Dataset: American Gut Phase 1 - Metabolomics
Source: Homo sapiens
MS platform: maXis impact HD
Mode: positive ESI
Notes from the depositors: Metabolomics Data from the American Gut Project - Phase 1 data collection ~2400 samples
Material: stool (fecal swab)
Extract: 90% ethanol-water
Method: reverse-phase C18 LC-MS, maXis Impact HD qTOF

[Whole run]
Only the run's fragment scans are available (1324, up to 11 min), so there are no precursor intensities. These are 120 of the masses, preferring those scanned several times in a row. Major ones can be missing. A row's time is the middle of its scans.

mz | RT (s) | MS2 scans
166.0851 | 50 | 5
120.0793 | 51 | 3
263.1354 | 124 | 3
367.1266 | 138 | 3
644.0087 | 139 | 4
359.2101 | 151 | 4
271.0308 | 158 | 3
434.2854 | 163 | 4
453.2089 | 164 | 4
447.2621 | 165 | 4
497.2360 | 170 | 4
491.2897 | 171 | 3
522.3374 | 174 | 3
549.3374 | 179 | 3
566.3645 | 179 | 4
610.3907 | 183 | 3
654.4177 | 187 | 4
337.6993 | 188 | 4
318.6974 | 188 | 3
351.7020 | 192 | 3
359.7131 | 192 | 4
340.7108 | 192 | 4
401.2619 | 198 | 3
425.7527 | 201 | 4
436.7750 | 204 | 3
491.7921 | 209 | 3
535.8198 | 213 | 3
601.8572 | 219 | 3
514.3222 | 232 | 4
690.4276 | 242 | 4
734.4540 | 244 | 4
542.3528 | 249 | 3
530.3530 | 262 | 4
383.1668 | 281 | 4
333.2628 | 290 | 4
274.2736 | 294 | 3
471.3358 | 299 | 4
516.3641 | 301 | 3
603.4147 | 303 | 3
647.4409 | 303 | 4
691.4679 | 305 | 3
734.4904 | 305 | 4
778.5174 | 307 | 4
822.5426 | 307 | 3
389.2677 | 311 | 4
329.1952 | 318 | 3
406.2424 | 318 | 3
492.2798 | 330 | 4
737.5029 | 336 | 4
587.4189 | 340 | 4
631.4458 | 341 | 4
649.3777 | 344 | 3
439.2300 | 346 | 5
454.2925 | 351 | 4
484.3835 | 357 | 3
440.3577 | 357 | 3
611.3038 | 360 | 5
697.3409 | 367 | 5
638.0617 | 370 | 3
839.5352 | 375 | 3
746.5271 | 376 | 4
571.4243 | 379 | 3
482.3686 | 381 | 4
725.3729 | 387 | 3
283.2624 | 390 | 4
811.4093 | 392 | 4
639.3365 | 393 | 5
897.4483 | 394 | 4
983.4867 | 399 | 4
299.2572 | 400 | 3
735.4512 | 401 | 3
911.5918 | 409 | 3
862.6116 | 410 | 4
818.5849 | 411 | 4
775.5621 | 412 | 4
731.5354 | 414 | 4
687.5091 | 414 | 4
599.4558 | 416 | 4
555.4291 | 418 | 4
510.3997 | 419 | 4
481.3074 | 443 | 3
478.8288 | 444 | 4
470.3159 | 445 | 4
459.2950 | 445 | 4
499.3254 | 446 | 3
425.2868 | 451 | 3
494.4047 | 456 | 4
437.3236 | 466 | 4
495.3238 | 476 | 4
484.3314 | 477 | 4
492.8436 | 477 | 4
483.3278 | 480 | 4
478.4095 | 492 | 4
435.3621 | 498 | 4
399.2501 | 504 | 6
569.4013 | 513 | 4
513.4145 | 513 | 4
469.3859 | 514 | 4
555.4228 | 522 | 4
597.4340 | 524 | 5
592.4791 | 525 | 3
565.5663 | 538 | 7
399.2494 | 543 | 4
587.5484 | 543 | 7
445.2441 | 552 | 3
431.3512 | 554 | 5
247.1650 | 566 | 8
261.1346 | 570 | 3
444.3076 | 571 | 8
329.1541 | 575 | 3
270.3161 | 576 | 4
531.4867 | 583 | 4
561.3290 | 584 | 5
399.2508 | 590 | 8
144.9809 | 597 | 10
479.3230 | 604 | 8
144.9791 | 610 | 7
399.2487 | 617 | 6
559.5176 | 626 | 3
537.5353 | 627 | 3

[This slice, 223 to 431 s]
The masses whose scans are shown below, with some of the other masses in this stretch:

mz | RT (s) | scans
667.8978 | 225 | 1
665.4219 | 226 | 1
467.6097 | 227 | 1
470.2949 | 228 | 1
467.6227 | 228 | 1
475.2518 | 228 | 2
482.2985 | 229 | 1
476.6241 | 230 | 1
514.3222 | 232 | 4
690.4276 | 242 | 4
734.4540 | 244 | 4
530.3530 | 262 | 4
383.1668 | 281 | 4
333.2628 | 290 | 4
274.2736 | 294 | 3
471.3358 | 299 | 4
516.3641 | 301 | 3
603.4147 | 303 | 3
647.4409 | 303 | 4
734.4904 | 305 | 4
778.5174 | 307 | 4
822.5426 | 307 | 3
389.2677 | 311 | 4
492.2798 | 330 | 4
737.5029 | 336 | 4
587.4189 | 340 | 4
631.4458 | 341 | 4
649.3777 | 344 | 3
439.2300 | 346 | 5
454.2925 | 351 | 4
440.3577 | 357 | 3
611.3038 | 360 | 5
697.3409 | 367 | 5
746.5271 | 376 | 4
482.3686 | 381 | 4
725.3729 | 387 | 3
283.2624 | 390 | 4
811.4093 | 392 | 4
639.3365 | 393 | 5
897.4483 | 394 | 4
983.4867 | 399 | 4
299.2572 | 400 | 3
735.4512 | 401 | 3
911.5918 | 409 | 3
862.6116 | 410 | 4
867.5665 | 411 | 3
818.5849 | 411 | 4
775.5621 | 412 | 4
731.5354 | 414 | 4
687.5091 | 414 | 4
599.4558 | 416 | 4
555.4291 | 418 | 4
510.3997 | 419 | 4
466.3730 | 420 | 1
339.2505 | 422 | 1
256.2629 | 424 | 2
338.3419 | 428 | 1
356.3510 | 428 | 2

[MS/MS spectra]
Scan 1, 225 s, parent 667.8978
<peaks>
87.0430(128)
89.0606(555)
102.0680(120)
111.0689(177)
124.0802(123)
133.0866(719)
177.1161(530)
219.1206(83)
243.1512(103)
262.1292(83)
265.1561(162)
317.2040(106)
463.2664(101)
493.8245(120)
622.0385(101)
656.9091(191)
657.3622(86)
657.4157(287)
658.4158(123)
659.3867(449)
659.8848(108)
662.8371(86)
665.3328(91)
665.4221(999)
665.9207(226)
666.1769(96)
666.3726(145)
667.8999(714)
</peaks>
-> By mass alone: 133.0866 C6H13O3+, 87.0430 C4H7O2+. Formula: undetermined. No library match.

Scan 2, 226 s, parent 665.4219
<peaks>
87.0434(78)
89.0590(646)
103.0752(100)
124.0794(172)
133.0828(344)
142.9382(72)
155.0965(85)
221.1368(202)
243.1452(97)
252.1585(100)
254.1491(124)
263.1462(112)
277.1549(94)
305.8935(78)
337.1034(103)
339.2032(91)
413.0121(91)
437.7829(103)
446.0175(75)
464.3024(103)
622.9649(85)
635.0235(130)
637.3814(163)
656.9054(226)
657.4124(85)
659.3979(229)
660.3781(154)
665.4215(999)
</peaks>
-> Ion formula probably C32H66KO11+. This scan alone may not settle the call.

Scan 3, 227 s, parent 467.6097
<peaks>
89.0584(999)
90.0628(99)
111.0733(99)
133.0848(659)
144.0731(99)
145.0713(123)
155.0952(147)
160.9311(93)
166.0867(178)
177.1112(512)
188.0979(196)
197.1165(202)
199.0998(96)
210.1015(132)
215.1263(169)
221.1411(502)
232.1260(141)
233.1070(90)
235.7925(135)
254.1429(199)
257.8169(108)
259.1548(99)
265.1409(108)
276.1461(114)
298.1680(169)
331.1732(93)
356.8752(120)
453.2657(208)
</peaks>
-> By mass alone: 166.0867 C9H12NO2+. Formula: undetermined. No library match.

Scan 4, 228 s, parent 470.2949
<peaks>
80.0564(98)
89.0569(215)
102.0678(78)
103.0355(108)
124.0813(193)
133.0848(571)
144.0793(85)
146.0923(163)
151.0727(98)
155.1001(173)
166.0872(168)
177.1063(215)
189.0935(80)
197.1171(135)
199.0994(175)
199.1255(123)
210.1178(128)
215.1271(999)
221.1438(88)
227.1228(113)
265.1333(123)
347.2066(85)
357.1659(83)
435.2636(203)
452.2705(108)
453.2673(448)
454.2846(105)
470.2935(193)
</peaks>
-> C21H44NO10+; most likely C21H40O10 as [M+NH4]+. No structure assigned. This scan alone may not settle the call.
Peak assignments:
  133.0848 C6H13O3+
  197.1171 C11H17O3+
  199.0994 C13H13NO+•
  215.1271 C11H19O4+
  453.2673 C21H41O10+ (NH3 lost)
  470.2935 C21H44NO10+ (precursor)
Ranked candidates for C21H40O10 [M+NH4]+:
  O=C(O)CCCCCCCC(=O)OCCOCCOCCOCCOCCOCCO (in silico), p=0.14
  something else, p=0.86

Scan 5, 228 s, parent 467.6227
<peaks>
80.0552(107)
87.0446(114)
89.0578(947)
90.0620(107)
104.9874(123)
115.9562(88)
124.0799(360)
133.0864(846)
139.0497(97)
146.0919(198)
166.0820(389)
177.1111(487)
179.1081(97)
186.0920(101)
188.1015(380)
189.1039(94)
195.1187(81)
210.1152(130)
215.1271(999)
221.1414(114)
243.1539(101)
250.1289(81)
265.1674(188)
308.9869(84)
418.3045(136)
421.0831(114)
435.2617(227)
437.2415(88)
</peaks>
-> By mass alone: 146.0919 C5H12N3O2+, 139.0497 C6H7N2O2+, 133.0864 C6H13O3+, 87.0446 C4H7O2+. Formula: undetermined. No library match.

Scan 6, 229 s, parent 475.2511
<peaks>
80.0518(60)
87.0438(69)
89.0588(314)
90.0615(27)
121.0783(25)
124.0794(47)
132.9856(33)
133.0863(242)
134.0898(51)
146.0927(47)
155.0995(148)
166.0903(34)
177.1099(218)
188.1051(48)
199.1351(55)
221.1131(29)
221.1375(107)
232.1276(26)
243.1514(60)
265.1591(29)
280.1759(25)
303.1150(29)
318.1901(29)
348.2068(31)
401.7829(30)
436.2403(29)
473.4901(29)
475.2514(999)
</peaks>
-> Appears at about the same time as scan 4, and together they fit one molecule, C21H40O10, as [M+NH4]+ there and [M+Na]+ here. The ion is then C21H40NaO10+.
Peak assignments:
  87.0438 C4H7O2+
  89.0588 C4H9O2+
  133.0863 C6H13O3+
  221.1131 C11H18NaO3+
  221.1375 C10H21O5+
  475.2514 C21H40NaO10+ (precursor)

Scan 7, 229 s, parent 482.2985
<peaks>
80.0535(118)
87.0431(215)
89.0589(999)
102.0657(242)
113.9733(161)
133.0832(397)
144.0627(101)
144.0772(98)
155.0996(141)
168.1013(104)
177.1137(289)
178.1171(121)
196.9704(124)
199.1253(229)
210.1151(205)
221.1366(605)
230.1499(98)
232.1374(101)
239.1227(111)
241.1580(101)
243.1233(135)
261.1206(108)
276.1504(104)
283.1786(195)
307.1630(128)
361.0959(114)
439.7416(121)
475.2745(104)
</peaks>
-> By mass alone: 102.0657 C3H8N3O+, 89.0589 C4H9O2+, 87.0431 C4H7O2+. Formula: undetermined. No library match.

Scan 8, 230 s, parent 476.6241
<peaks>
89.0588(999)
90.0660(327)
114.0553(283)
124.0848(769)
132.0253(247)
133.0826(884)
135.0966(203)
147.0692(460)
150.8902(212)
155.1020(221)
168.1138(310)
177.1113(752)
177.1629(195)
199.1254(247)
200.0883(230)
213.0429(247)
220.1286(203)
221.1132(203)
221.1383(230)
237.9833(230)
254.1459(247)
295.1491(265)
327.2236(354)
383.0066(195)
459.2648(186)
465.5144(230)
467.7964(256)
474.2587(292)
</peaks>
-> By mass alone: 114.0553 C5H8NO2+, 89.0588 C4H9O2+. Formula: undetermined. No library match.

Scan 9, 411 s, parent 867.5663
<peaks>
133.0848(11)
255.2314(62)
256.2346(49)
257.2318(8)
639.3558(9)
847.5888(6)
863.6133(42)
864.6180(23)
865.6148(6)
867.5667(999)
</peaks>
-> Ion formula probably C42H84NaO16+. Another ion of the same compound would help confirm this.

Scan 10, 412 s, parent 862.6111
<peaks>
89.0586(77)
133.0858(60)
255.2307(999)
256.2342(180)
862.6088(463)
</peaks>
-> Likely CCCCCCCCCCCCCC(=O)OCCOCCOCCOCCOCCOCCOCCOCCOCCOCCOCCOCCOCCOCCO or a close isomer (C42H84O16, [M+NH4]+). Class: Fatty Acyls.
Peak assignments:
  89.0586 C4H9O2+
  133.0858 C6H13O3+
  255.2307 C16H31O2+
  862.6088 C42H88NO16+ (precursor)

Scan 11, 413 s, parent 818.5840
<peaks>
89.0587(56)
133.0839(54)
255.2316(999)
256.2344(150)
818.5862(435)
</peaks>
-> Likely CCCCCCCCCCCCCC(=O)OCCOCCOCCOCCOCCOCCOCCOCCOCCOCCOCCOCCOCCO or a close isomer (C40H80O15, [M+NH4]+). Class: Fatty Acyls.
Peak assignments:
  89.0587 C4H9O2+
  255.2316 C16H31O2+
  818.5862 C40H84NO15+ (precursor)

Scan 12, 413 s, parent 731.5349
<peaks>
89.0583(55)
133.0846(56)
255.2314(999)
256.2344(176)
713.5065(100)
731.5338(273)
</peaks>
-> Ion formula probably C37H77O13+. The selected precursor is its M+2 isotope peak.

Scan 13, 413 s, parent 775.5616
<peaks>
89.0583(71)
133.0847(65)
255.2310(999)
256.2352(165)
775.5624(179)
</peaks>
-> Ion formula probably C39H81O14+. The selected precursor is its M+2 isotope peak.

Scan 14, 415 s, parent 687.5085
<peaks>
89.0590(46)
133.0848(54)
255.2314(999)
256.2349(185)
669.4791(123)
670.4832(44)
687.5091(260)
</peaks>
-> Ion formula probably C35H73O12+. The selected precursor is its M+2 isotope peak.

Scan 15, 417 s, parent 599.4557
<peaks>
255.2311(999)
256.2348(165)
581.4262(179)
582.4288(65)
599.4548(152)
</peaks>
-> Ion formula probably C40H59N2O2+. The call may need more than this one scan.
Peak assignments:
  255.2311 C16H31O2+
  599.4548 C40H59N2O2+ (precursor)

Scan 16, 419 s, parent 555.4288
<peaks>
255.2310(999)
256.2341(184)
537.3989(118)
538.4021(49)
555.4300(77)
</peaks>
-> Ion formula probably C29H61O9+. The selected precursor is its M+2 isotope peak.

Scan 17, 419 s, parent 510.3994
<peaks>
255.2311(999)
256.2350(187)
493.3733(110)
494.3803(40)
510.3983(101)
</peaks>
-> Tentatively CCCCCCCCCCCCCC(=O)OCCOCCOCCOCCOCCOCCO or a related isomer (C26H52O8, [M+NH4]+). Class: Fatty Acyls.
Peak assignments:
  255.2311 C16H31O2+
  493.3733 C26H53O8+ (NH3 lost)
  510.3983 C26H56NO8+ (precursor)

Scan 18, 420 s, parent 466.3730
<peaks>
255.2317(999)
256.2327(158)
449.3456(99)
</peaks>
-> Tentatively CCCCCCCCCCCCCC(=O)OCCOCCOCCOCCOCCO or a related isomer (C24H48O7, [M+NH4]+). Class: Fatty Acyls.
Peak assignments:
  255.2317 C16H31O2+
  449.3456 C24H49O7+ (NH3 lost)

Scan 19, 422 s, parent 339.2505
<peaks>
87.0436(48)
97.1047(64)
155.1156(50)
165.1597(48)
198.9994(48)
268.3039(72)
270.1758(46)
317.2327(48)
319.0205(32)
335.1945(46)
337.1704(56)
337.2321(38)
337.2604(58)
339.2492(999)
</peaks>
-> Ion formula probably C18H36NaO4+. This scan alone may not settle the call.

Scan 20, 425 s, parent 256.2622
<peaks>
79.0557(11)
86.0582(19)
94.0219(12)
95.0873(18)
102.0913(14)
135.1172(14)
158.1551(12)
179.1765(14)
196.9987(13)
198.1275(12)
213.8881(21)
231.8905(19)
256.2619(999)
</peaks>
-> Ion formula C16H34NO+; adduct and structure open. This scan alone may not settle the call.

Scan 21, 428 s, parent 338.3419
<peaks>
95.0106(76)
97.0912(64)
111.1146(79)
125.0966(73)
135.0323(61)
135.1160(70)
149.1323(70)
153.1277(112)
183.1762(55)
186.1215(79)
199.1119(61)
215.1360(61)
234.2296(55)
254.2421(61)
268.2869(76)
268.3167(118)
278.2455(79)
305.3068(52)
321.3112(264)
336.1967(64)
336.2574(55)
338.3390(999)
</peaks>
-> Ion formula probably C22H44NO+. This scan alone may not settle the call.

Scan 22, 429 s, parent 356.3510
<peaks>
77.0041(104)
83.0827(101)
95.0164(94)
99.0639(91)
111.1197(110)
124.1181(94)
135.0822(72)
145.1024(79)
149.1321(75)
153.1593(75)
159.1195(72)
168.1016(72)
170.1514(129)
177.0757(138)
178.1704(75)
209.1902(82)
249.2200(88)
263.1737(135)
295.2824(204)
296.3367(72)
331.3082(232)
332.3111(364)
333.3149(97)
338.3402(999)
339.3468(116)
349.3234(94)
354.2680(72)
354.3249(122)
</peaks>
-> Ion formula probably C22H46NO2+.

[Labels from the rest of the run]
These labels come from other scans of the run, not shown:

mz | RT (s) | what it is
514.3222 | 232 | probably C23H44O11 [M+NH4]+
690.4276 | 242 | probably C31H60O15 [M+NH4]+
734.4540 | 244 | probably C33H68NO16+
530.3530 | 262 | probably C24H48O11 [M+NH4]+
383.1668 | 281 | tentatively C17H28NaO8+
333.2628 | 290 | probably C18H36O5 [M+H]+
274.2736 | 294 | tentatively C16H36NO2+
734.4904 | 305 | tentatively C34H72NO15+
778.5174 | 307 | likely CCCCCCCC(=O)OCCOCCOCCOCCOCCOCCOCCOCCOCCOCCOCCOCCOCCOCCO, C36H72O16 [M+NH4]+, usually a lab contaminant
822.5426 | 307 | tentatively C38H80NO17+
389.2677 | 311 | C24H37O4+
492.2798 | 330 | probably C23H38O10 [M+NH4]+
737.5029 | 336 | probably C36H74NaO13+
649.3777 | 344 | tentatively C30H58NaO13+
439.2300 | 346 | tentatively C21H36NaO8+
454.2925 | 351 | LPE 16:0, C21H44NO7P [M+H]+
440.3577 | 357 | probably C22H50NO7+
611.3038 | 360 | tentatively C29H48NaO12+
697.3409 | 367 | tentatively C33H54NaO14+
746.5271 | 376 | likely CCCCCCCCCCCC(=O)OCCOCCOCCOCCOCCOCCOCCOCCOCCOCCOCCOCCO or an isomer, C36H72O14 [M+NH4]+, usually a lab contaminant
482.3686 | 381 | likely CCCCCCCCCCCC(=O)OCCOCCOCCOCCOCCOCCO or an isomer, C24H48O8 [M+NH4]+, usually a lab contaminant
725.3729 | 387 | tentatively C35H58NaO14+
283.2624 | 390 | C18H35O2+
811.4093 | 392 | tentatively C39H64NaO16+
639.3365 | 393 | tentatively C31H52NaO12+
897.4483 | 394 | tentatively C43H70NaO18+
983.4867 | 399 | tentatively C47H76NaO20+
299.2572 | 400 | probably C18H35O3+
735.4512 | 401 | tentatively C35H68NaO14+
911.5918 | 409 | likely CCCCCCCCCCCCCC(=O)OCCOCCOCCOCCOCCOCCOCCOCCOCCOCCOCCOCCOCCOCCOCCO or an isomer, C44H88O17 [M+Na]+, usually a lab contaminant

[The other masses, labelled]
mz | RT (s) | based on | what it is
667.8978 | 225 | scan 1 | no label
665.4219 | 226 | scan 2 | tentatively C32H66KO11+
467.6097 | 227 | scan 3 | no label
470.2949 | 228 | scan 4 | probably C21H40O10 [M+NH4]+
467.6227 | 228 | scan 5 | no label
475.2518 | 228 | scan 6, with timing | probably [M+Na]+ of the molecule that gives 470.2949 (C21H40O10)
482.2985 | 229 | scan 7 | no label
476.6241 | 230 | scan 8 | no label
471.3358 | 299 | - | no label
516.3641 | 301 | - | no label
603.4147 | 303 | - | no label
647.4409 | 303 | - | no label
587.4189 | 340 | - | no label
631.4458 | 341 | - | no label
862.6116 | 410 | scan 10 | likely CCCCCCCCCCCCCC(=O)OCCOCCOCCOCCOCCOCCOCCOCCOCCOCCOCCOCCOCCOCCO or an isomer, C42H84O16 [M+NH4]+, usually a lab contaminant
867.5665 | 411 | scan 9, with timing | probably [M+Na]+ of the molecule that gives 862.6116 (C42H84O16), usually a lab contaminant
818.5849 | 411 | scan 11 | likely CCCCCCCCCCCCCC(=O)OCCOCCOCCOCCOCCOCCOCCOCCOCCOCCOCCOCCOCCO or an isomer, C40H80O15 [M+NH4]+, usually a lab contaminant
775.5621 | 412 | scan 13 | perhaps an isotope peak of C39H81O14+
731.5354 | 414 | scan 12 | perhaps an isotope peak of C37H77O13+
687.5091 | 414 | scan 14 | perhaps an isotope peak of C35H73O12+
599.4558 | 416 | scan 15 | tentatively C40H59N2O2+
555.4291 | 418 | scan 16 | perhaps an isotope peak of C29H61O9+
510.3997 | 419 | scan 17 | tentatively CCCCCCCCCCCCCC(=O)OCCOCCOCCOCCOCCOCCO or an isomer, C26H52O8 [M+NH4]+, usually a lab contaminant
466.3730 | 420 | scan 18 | tentatively CCCCCCCCCCCCCC(=O)OCCOCCOCCOCCOCCO or an isomer, C24H48O7 [M+NH4]+, usually a lab contaminant
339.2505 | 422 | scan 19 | tentatively C18H36NaO4+
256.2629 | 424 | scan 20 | probably C16H34NO+
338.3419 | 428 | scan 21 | tentatively C22H44NO+
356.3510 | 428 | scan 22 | tentatively C22H46NO2+

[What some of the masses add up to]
- At 228 s, 2 masses probably come from one molecule, C21H40O10: 470.2949 [M+NH4]+ and 475.2518 [M+Na]+.
- At 410 s, 2 masses probably come from one molecule, likely CCCCCCCCCCCCCC(=O)OCCOCCOCCOCCOCCOCCOCCOCCOCCOCCOCCOCCOCCOCCO or an isomer (C42H84O16), usually a lab contaminant: 862.6116 [M+NH4]+ and 867.5665 [M+Na]+.